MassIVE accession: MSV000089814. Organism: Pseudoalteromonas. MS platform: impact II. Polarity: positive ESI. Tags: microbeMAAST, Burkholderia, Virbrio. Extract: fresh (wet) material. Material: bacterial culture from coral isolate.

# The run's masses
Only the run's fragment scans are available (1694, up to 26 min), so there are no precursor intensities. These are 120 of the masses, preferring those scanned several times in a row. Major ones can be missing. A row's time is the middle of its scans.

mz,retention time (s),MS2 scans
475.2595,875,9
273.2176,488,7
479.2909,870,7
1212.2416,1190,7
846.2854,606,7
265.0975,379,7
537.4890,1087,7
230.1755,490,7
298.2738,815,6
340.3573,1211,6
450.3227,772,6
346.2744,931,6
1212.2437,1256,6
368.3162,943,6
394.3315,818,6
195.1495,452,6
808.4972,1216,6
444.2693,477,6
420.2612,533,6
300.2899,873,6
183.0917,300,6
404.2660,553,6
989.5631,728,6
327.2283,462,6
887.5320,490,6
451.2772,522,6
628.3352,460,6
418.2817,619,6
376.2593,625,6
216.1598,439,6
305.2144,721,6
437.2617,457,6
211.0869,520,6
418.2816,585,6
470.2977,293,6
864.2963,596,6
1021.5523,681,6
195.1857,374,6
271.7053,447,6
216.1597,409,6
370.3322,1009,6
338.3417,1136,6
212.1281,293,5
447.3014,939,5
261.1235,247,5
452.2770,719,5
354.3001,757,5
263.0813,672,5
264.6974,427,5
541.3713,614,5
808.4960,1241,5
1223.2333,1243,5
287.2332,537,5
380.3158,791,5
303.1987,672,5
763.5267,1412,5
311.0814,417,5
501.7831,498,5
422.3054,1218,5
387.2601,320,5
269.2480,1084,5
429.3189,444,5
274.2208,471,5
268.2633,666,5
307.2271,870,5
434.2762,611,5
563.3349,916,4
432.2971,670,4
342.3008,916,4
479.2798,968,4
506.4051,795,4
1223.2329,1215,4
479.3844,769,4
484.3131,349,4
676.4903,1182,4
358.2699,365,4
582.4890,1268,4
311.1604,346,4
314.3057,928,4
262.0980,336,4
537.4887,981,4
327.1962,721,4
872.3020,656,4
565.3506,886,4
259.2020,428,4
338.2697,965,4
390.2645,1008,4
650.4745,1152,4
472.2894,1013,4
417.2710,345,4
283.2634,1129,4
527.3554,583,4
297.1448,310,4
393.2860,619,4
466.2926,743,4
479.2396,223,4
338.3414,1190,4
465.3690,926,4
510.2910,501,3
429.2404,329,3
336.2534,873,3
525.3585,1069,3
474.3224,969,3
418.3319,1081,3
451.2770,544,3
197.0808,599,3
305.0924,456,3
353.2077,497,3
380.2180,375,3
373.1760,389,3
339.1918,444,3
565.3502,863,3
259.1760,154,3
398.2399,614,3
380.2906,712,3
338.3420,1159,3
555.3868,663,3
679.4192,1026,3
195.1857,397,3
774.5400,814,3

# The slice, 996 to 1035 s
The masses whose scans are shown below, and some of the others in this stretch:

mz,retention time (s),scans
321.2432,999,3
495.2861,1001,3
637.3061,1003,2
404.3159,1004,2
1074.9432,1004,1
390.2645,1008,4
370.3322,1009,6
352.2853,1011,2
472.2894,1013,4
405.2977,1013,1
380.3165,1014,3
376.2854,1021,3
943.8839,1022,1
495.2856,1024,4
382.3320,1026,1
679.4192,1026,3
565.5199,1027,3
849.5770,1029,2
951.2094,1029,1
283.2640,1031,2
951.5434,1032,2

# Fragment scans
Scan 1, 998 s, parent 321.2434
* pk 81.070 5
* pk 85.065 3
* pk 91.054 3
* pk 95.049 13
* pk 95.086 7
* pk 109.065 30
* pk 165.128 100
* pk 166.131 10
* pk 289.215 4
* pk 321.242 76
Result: The ion is C20H33O3+.
Assigned peaks:
m/z 321.242 C20H33O3+ precursor
m/z 289.215 C19H29O2+ loss of CH4O
m/z 165.128 C11H17O+
m/z 109.065 C7H9O+
m/z 95.086 C7H11+
m/z 95.049 C6H7O+
m/z 81.070 C6H9+
Candidates for C20H32O3 [M+H]+, with the chance of each:
methyl (E)-9-(3-methyl-5-pentylfuran-2-yl)non-8-enoate, CCCCCc1cc(C)c(C=CCCCCCCC(=O)OC)o1, p=0.48
6-Oxocativic acid, CC1=CC(=O)C2C(C)(C)CCCC2(C)C1CCC(C)CC(=O)O, p=0.06
not listed, p=0.46

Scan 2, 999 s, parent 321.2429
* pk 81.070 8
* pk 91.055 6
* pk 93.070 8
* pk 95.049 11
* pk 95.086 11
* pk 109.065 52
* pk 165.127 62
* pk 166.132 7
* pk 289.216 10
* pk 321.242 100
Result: C20H33O3+; most likely C20H32O3 as [M+H]+. No structure assigned.
Assigned peaks:
m/z 321.242 C20H33O3+ precursor
m/z 289.216 C19H29O2+ loss of CH4O
m/z 165.127 C11H17O+
m/z 109.065 C7H9O+
m/z 95.086 C7H11+
m/z 95.049 C6H7O+
m/z 93.070 C7H9+
m/z 91.055 C7H7+
m/z 81.070 C6H9+

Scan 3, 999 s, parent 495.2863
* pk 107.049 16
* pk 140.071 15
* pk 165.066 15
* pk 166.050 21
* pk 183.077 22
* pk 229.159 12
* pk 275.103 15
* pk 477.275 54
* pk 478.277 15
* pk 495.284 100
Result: C29H39N2O5+; most likely C29H38N2O5 as [M+H]+. No structure assigned.
Assigned peaks:
m/z 495.284 C29H39N2O5+ precursor
m/z 477.275 C29H37N2O4+ loss of H2O
m/z 275.103 C14H15N2O4+
m/z 229.159 C16H21O+
m/z 183.077 C8H11N2O3+
m/z 166.050 C8H8NO3+
m/z 165.066 C8H9N2O2+
m/z 140.071 C7H10NO2+
m/z 107.049 C7H7O+
Candidates for C29H38N2O5 [M+H]+, with the chance of each:
Ikarugamycin epoxide, CCC1C(C)CC2C3CC4C=CC(O)=C5C(=O)NC(CCCNC(=O)C=CCC4C3C3OC3C12)C5=O, p=0.13
Xanthobaccin C, CCC1CC2CC3C4CC=CC(=O)NCCCC5NC(=O)C(=C5O)C(=O)C=CC4CC(=O)C3C2C1C, p=0.13
not listed, p=0.74

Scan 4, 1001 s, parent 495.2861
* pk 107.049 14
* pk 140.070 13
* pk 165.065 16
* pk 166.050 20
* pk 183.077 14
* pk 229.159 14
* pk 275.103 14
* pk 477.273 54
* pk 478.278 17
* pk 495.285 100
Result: C29H39N2O5+; most likely C29H38N2O5 as [M+H]+. No structure assigned.
Assigned peaks:
m/z 495.285 C29H39N2O5+ precursor
m/z 477.273 C29H37N2O4+ loss of H2O
m/z 275.103 C14H15N2O4+
m/z 229.159 C16H21O+
m/z 183.077 C8H11N2O3+
m/z 166.050 C8H8NO3+
m/z 165.065 C8H9N2O2+
m/z 140.070 C7H10NO2+
m/z 107.049 C7H7O+
Candidates for C29H38N2O5 [M+H]+, with the chance of each:
Ikarugamycin epoxide, CCC1C(C)CC2C3CC4C=CC(O)=C5C(=O)NC(CCCNC(=O)C=CCC4C3C3OC3C12)C5=O, p=0.13
Xanthobaccin C, CCC1CC2CC3C4CC=CC(=O)NCCCC5NC(=O)C(=C5O)C(=O)C=CC4CC(=O)C3C2C1C, p=0.13
not listed, p=0.74

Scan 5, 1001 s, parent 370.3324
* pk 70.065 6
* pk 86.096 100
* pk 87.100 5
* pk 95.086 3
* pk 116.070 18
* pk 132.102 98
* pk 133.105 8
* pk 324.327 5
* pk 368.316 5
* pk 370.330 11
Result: C22H44NO3+; most likely C22H43NO3 as [M+H]+. No structure assigned. Likely class: Carboxylic acids and derivatives.
Assigned peaks:
m/z 370.330 C22H44NO3+ precursor
m/z 324.327 C21H42NO+ loss of CH2O2
m/z 132.102 C6H14NO2+
m/z 116.070 C5H10NO2+
m/z 86.096 C5H12N+
m/z 70.065 C4H8N+

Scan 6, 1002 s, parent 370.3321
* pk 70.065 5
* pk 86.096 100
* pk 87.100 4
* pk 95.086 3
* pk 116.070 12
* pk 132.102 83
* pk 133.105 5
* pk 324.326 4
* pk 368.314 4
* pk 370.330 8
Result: C22H44NO3+; most likely C22H43NO3 as [M+H]+. No structure assigned. Likely class: Carboxylic acids and derivatives.
Assigned peaks:
m/z 370.330 C22H44NO3+ precursor
m/z 324.326 C21H42NO+ loss of CH2O2
m/z 132.102 C6H14NO2+
m/z 116.070 C5H10NO2+
m/z 86.096 C5H12N+
m/z 70.065 C4H8N+

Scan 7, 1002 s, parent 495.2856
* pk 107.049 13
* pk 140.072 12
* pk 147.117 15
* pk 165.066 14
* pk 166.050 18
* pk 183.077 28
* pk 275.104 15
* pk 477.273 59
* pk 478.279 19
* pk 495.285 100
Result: C29H39N2O5+; most likely C29H38N2O5 as [M+H]+. No structure assigned.
Assigned peaks:
m/z 495.285 C29H39N2O5+ precursor
m/z 477.273 C29H37N2O4+ loss of H2O
m/z 166.050 C8H8NO3+
m/z 165.066 C8H9N2O2+
m/z 147.117 C11H15+
m/z 107.049 C7H7O+
Candidates for C29H38N2O5 [M+H]+, with the chance of each:
Ikarugamycin epoxide, CCC1C(C)CC2C3CC4C=CC(O)=C5C(=O)NC(CCCNC(=O)C=CCC4C3C3OC3C12)C5=O, p=0.11
Xanthobaccin C, CCC1CC2CC3C4CC=CC(=O)NCCCC5NC(=O)C(=C5O)C(=O)C=CC4CC(=O)C3C2C1C, p=0.06
not listed, p=0.83

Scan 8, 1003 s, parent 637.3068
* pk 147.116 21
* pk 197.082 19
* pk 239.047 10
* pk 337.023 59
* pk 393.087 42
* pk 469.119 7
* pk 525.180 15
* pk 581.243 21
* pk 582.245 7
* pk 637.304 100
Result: C33H51O8P2+; most likely C33H50O8P2 as [M+H]+. No structure assigned. Likely class: Organic phosphoric acids and derivatives.
Assigned peaks:
m/z 637.304 C33H51O8P2+ precursor
m/z 581.243 C29H43O8P2+ loss of C4H8
m/z 525.180 C25H35O8P2+
m/z 469.119 C21H27O8P2+
m/z 393.087 C15H23O8P2+
m/z 337.023 C11H15O8P2+
m/z 239.047 C11H12O4P+
m/z 197.082 C10H13O4+
m/z 147.116 C11H15+
Candidates for C33H50O8P2 [M+H]+, with the chance of each:
CC(C)(C)c1ccc(OP2(=O)OCC3(CO2)COP(=O)(Oc2ccc(C(C)(C)C)cc2C(C)(C)C)OC3)c(C(C)(C)C)c1, p=0.48
not listed, p=0.52

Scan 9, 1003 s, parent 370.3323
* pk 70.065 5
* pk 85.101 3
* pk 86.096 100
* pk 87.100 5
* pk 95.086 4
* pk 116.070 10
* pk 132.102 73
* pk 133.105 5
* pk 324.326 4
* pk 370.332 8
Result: C22H44NO3+; most likely C22H43NO3 as [M+H]+. No structure assigned. Likely class: Carboxylic acids and derivatives.
Assigned peaks:
m/z 370.332 C22H44NO3+ precursor
m/z 324.326 C21H42NO+ loss of CH2O2
m/z 132.102 C6H14NO2+
m/z 116.070 C5H10NO2+
m/z 95.086 C7H11+
m/z 86.096 C5H12N+
m/z 70.065 C4H8N+

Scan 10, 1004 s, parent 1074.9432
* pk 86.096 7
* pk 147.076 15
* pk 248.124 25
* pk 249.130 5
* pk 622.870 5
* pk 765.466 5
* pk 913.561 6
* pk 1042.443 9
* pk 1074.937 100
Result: Best ion formula, uncertain: C70H124NO6+.

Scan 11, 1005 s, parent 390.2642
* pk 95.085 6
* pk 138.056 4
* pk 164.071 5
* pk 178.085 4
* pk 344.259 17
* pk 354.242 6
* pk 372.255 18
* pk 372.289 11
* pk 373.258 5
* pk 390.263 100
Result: The ion is C23H36NO4+.
Assigned peaks:
m/z 390.263 C23H36NO4+ precursor
m/z 372.255 C23H34NO3+ loss of H2O
m/z 354.242 C23H32NO2+ loss of 2 H2O
m/z 344.259 C22H34NO2+ loss of CH2O2
m/z 164.071 C9H10NO2+
m/z 95.085 C7H11+

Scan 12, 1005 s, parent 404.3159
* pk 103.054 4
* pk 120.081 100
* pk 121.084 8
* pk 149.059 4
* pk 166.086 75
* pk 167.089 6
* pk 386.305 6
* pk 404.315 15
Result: [M+H]+ of C25H41NO3; probably Phe-C16:0, CCCCCCCCCCCCCCCC(=O)NC(Cc1ccccc1)C(=O)O or a near isomer. Likely class: Carboxylic acids and derivatives.
Assigned peaks:
m/z 404.315 C25H42NO3+ precursor
m/z 386.305 C25H40NO2+ loss of H2O
m/z 166.086 C9H12NO2+
m/z 149.059 C9H9O2+
m/z 120.081 C8H10N+

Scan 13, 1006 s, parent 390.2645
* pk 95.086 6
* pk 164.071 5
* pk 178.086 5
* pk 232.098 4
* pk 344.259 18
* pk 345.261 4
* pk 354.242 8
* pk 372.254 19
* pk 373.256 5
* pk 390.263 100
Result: The ion is C23H36NO4+.
Assigned peaks:
m/z 390.263 C23H36NO4+ precursor
m/z 372.254 C23H34NO3+ loss of H2O
m/z 354.242 C23H32NO2+ loss of 2 H2O
m/z 344.259 C22H34NO2+ loss of CH2O2
m/z 232.098 C13H14NO3+
m/z 178.086 C10H12NO2+
m/z 164.071 C9H10NO2+
m/z 95.086 C7H11+

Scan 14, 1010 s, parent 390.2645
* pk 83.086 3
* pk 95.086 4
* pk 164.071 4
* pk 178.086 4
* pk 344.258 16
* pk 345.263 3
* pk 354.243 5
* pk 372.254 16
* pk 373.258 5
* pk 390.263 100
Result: The ion is C23H36NO4+.
Assigned peaks:
m/z 390.263 C23H36NO4+ precursor
m/z 372.254 C23H34NO3+ loss of H2O
m/z 354.243 C23H32NO2+ loss of 2 H2O
m/z 344.258 C22H34NO2+ loss of CH2O2
m/z 178.086 C10H12NO2+
m/z 164.071 C9H10NO2+
m/z 95.086 C7H11+
m/z 83.086 C6H11+

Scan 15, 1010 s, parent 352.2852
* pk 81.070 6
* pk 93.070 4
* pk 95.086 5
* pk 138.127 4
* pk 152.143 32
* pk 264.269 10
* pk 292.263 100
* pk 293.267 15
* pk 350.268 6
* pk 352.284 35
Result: The ion is C21H38NO3+.
Assigned peaks:
m/z 352.284 C21H38NO3+ precursor
m/z 292.263 C19H34NO+ loss of C2H4O2
m/z 264.269 C18H34N+ loss of C3H4O3
m/z 152.143 C10H18N+
m/z 95.086 C7H11+
m/z 81.070 C6H9+

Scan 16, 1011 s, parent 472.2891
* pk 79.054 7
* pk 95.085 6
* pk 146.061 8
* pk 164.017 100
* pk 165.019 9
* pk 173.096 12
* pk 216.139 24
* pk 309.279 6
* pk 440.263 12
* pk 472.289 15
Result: Ranked ion formulas (unconfirmed): C22H43NNaO8+, score 0.14. Precursor loses CH4O to 440.263. Low-mass fragments fit 95.085 C7H11+, 79.054 C6H7+.

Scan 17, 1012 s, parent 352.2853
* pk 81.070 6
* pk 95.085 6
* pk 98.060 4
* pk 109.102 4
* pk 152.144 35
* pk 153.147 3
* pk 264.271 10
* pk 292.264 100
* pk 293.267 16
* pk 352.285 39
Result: The ion is C21H38NO3+.
Assigned peaks:
m/z 352.285 C21H38NO3+ precursor
m/z 292.264 C19H34NO+ loss of C2H4O2
m/z 152.144 C10H18N+
m/z 95.085 C7H11+
m/z 81.070 C6H9+

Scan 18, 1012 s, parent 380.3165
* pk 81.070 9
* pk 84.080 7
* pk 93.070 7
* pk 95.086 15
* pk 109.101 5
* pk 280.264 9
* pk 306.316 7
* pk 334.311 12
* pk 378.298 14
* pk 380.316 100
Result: The ion is C23H42NO3+.
Assigned peaks:
m/z 380.316 C23H42NO3+ precursor
m/z 334.311 C22H40NO+ loss of CH2O2
m/z 306.316 C21H40N+ loss of C2H2O3
m/z 280.264 C18H34NO+
m/z 109.101 C8H13+
m/z 95.086 C7H11+
m/z 93.070 C7H9+
m/z 84.080 C5H10N+
m/z 81.070 C6H9+

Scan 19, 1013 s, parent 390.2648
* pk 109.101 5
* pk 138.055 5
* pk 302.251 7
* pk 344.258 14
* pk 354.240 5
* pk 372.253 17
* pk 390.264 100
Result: Best ion formula, uncertain: C23H36NO4+.
Assigned peaks:
m/z 390.264 C23H36NO4+ precursor
m/z 372.253 C23H34NO3+ loss of H2O
m/z 344.258 C22H34NO2+ loss of CH2O2
m/z 138.055 C7H8NO2+
m/z 109.101 C8H13+
Candidates for C23H35NO4 [M+H]+, with the chance of each:
CCC1CCC2(C)CN(CC)C3C4C(O)C2C13C1CC2CCC4(O)C1C(=O)O2, p=0.11
not listed, p=0.89

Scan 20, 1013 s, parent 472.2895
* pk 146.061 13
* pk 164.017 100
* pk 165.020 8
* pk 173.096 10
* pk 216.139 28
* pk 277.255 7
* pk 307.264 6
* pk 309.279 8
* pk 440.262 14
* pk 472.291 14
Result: Precursor loses CH4O to 440.262.

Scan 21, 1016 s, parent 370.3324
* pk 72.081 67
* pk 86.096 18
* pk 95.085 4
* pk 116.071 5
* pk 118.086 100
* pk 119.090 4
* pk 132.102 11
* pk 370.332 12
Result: C22H44NO3+; most likely C22H43NO3 as [M+H]+. No structure assigned. Likely class: Carboxylic acids and derivatives.
Assigned peaks:
m/z 370.332 C22H44NO3+ precursor
m/z 132.102 C6H14NO2+
m/z 118.086 C5H12NO2+
m/z 116.071 C5H10NO2+
m/z 86.096 C5H12N+
m/z 72.081 C4H10N+
Candidates for C22H43NO3 [M+H]+, with the chance of each:
2-(heptadecanoylamino)pentanoic acid, CCCCCCCCCCCCCCCCC(=O)NC(CCC)C(=O)O, p=0.43
not listed, p=0.57

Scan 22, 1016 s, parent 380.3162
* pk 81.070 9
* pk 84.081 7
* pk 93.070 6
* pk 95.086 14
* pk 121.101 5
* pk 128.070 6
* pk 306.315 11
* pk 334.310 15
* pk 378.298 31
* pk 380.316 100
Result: The ion is C23H42NO3+.
Assigned peaks:
m/z 380.316 C23H42NO3+ precursor
m/z 334.310 C22H40NO+ loss of CH2O2
m/z 306.315 C21H40N+ loss of C2H2O3
m/z 128.070 C6H10NO2+
m/z 121.101 C9H13+
m/z 95.086 C7H11+
m/z 93.070 C7H9+
m/z 84.081 C5H10N+
m/z 81.070 C6H9+

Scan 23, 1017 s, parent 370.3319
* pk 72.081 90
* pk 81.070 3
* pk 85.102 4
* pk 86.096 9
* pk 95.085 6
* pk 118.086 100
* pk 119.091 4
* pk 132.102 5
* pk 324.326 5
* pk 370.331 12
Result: C22H44NO3+; most likely C22H43NO3 as [M+H]+. No structure assigned. Likely class: Carboxylic acids and derivatives.
Assigned peaks:
m/z 370.331 C22H44NO3+ precursor
m/z 324.326 C21H42NO+ loss of CH2O2
m/z 132.102 C6H14NO2+
m/z 118.086 C5H12NO2+
m/z 95.085 C7H11+
m/z 86.096 C5H12N+
m/z 85.102 C6H13+
m/z 72.081 C4H10N+
Candidates for C22H43NO3 [M+H]+, with the chance of each:
2-(heptadecanoylamino)pentanoic acid, CCCCCCCCCCCCCCCCC(=O)NC(CCC)C(=O)O, p=0.43
not listed, p=0.57

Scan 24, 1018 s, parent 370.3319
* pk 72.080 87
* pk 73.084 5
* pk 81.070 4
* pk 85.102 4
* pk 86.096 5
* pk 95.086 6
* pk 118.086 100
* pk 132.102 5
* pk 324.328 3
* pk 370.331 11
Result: C22H44NO3+; most likely C22H43NO3 as [M+H]+. No structure assigned. Likely class: Carboxylic acids and derivatives.
Assigned peaks:
m/z 370.331 C22H44NO3+ precursor
m/z 132.102 C6H14NO2+
m/z 118.086 C5H12NO2+
m/z 95.086 C7H11+
m/z 86.096 C5H12N+
m/z 85.102 C6H13+
m/z 72.080 C4H10N+
Candidates for C22H43NO3 [M+H]+, with the chance of each:
2-(heptadecanoylamino)pentanoic acid, CCCCCCCCCCCCCCCCC(=O)NC(CCC)C(=O)O, p=0.43
not listed, p=0.57

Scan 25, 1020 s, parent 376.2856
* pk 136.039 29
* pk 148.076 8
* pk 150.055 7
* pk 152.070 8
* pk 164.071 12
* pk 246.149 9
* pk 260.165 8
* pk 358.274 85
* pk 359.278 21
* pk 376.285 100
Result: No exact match. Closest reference: *Nc1c(O)cccc1C(=O)O with * = one 10:1 alkyl chain ([M+H]+ 292.1907), shifted by +84.0939 (+C6H12). 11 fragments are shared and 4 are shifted. That gives C23H37NO3 ([M+H]+). The link is tentative.
Assigned peaks:
m/z 376.285 C23H38NO3+ precursor
m/z 358.274 C23H36NO2+ loss of H2O
m/z 260.165 C16H22NO2+
m/z 246.149 C15H20NO2+
m/z 164.071 C9H10NO2+
m/z 150.055 C8H8NO2+
m/z 148.076 C9H10NO+
m/z 136.039 C7H6NO2+

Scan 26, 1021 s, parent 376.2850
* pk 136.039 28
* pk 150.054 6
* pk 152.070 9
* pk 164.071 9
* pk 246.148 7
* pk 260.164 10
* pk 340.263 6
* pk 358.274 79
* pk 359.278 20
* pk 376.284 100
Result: C23H38NO3+; most likely C23H37NO3 as [M+H]+. No structure assigned. Likely class: Benzene and substituted derivatives.
Assigned peaks:
m/z 376.284 C23H38NO3+ precursor
m/z 358.274 C23H36NO2+ loss of H2O
m/z 340.263 C23H34NO+ loss of 2 H2O
m/z 260.164 C16H22NO2+
m/z 246.148 C15H20NO2+
m/z 164.071 C9H10NO2+
m/z 152.070 C8H10NO2+
m/z 150.054 C8H8NO2+
m/z 136.039 C7H6NO2+
Candidates for C23H37NO3 [M+H]+, with the chance of each:
CCCCCCC=CCCCCCCCCNc1c(O)cccc1C(=O)O (in silico), p=0.13
CCCCCCC=CCCCCCCCCNc1cc(C(=O)O)ccc1O (in silico), p=0.03
not listed, p=0.84

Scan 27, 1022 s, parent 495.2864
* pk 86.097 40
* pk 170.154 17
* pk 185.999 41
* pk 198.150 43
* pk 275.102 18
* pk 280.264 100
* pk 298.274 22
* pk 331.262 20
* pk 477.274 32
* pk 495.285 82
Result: Best ion formula, uncertain: C29H39N2O5+. This scan alone may not settle the call.
Assigned peaks:
m/z 495.285 C29H39N2O5+ precursor
m/z 477.274 C29H37N2O4+ loss of H2O
m/z 331.262 C22H35O2+
m/z 275.102 C14H15N2O4+
m/z 198.150 C11H20NO2+
m/z 170.154 C10H20NO+
m/z 86.097 C5H12N+
Candidates for C29H38N2O5 [M+H]+, with the chance of each:
Ikarugamycin epoxide, CCC1C(C)CC2C3CC4C=CC(O)=C5C(=O)NC(CCCNC(=O)C=CCC4C3C3OC3C12)C5=O, p=0.11
Xanthobaccin C, CCC1CC2CC3C4CC=CC(=O)NCCCC5NC(=O)C(=C5O)C(=O)C=CC4CC(=O)C3C2C1C, p=0.09
not listed, p=0.80

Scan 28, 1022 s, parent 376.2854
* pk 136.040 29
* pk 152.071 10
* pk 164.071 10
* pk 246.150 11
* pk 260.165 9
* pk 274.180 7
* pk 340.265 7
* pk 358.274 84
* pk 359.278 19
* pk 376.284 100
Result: C23H38NO3+; most likely C23H37NO3 as [M+H]+. No structure assigned. Likely class: Benzene and substituted derivatives.
Assigned peaks:
m/z 376.284 C23H38NO3+ precursor
m/z 358.274 C23H36NO2+ loss of H2O
m/z 340.265 C23H34NO+ loss of 2 H2O
m/z 274.180 C17H24NO2+
m/z 260.165 C16H22NO2+
m/z 246.150 C15H20NO2+
m/z 164.071 C9H10NO2+
m/z 152.071 C8H10NO2+
m/z 136.040 C7H6NO2+
Candidates for C23H37NO3 [M+H]+, with the chance of each:
CCCCCCC=CCCCCCCCCNc1c(O)cccc1C(=O)O (in silico), p=0.13
CCCCCCC=CCCCCCCCCNc1cc(C(=O)O)ccc1O (in silico), p=0.03
not listed, p=0.84

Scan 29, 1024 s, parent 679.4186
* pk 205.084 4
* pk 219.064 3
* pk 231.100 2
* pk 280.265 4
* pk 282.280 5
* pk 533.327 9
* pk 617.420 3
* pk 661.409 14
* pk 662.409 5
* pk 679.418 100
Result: C39H60NaO8+; most likely C39H60O8 as [M+Na]+. No structure assigned. This scan alone may not settle the call.
Assigned peaks:
m/z 679.418 C39H60NaO8+ precursor
m/z 661.409 C39H58NaO7+ loss of H2O
m/z 617.420 C38H58NaO5+ loss of CH2O3
m/z 231.100 C12H16NaO3+
m/z 219.064 C10H12NaO4+
m/z 205.084 C10H14NaO3+

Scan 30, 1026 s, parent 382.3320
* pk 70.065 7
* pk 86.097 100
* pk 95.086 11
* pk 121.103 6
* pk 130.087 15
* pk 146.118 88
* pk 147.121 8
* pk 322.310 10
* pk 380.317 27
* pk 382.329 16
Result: Tentatively the lipid FA 17:1 amide of leucine (C23H43NO3, [M+H]+).
Assigned peaks:
m/z 382.329 C23H44NO3+ precursor
m/z 322.310 C21H40NO+ loss of C2H4O2
m/z 146.118 C7H16NO2+
m/z 130.087 C6H12NO2+
m/z 95.086 C7H11+
m/z 86.097 C5H12N+
m/z 70.065 C4H8N+

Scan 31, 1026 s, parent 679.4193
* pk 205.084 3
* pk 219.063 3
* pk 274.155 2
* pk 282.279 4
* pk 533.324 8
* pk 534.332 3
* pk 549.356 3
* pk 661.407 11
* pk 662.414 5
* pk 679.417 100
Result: C39H60NaO8+; most likely C39H60O8 as [M+Na]+. No structure assigned. This scan alone may not settle the call.
Assigned peaks:
m/z 679.417 C39H60NaO8+ precursor
m/z 662.414 C39H59NaO7+•
m/z 661.407 C39H58NaO7+ loss of H2O
m/z 534.332 C32H47NaO5+•
m/z 533.324 C32H46NaO5+
m/z 274.155 C15H23NaO3+•
m/z 219.063 C10H12NaO4+
m/z 205.084 C10H14NaO3+

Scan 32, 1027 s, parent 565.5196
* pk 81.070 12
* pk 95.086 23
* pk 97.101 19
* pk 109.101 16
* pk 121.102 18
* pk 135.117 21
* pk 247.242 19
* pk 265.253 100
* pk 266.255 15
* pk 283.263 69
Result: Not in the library, but it fragments like DG 36:2 offset by -56.0262 = -C3H4O. 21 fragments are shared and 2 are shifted. Ion C36H69O4+, neutral C36H68O4. The link is tentative.
Assigned peaks:
m/z 283.263 C18H35O2+
m/z 265.253 C18H33O+
m/z 247.242 C18H31+
m/z 135.117 C10H15+
m/z 121.102 C9H13+
m/z 109.101 C8H13+
m/z 97.101 C7H13+
m/z 95.086 C7H11+
m/z 81.070 C6H9+

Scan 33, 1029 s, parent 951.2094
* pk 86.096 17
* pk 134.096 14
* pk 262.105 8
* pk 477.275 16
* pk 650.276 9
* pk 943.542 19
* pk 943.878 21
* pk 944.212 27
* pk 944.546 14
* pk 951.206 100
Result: Low-mass fragments fit 134.096 C9H12N+, 86.096 C5H12N+.

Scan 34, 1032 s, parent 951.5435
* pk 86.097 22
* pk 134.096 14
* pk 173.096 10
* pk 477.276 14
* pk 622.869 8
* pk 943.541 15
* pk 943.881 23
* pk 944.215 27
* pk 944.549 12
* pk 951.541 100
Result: Low-mass fragments fit 134.096 C9H12N+, 86.097 C5H12N+.

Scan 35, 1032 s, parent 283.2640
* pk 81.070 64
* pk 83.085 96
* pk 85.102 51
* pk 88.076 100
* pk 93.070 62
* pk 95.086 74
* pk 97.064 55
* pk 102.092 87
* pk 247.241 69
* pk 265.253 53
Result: The ion is C18H35O2+.
Assigned peaks:
m/z 265.253 C18H33O+ loss of H2O
m/z 247.241 C18H31+ loss of 2 H2O
m/z 97.064 C6H9O+
m/z 95.086 C7H11+
m/z 93.070 C7H9+
m/z 85.102 C6H13+
m/z 83.085 C6H11+
m/z 81.070 C6H9+

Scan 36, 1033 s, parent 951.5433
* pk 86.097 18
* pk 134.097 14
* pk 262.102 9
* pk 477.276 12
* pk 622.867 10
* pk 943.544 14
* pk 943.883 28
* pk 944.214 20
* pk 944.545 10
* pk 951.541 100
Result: Low-mass fragments fit 134.097 C9H12N+, 86.097 C5H12N+.

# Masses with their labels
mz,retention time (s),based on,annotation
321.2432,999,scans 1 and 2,probably C20H32O3 [M+H]+
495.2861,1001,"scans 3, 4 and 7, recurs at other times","probably C29H38N2O5 [M+H]+ (perhaps background, or a peak's tail)"
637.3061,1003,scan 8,probably C33H50O8P2 [M+H]+
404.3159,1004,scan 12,"likely Phe-C16:0 or an isomer, C25H41NO3 [M+H]+"
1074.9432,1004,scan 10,tentatively C70H124NO6+
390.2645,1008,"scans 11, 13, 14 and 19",C23H36NO4+
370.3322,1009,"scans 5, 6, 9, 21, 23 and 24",probably C22H43NO3 [M+H]+
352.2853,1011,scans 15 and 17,C21H38NO3+
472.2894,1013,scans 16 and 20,unknown
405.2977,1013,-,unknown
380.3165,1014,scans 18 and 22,C23H42NO3+
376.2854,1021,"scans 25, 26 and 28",probably C23H37NO3 [M+H]+
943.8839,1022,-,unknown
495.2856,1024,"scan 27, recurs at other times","tentatively C29H39N2O5+ (perhaps background, or a peak's tail)"
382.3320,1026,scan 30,"tentatively FA 17:1 amide of leucine, C23H43NO3 [M+H]+"
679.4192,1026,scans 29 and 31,probably C39H60O8 [M+Na]+
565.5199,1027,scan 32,C36H69O4+
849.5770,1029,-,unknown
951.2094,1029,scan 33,unknown
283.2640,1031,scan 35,C18H35O2+
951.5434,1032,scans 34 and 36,unknown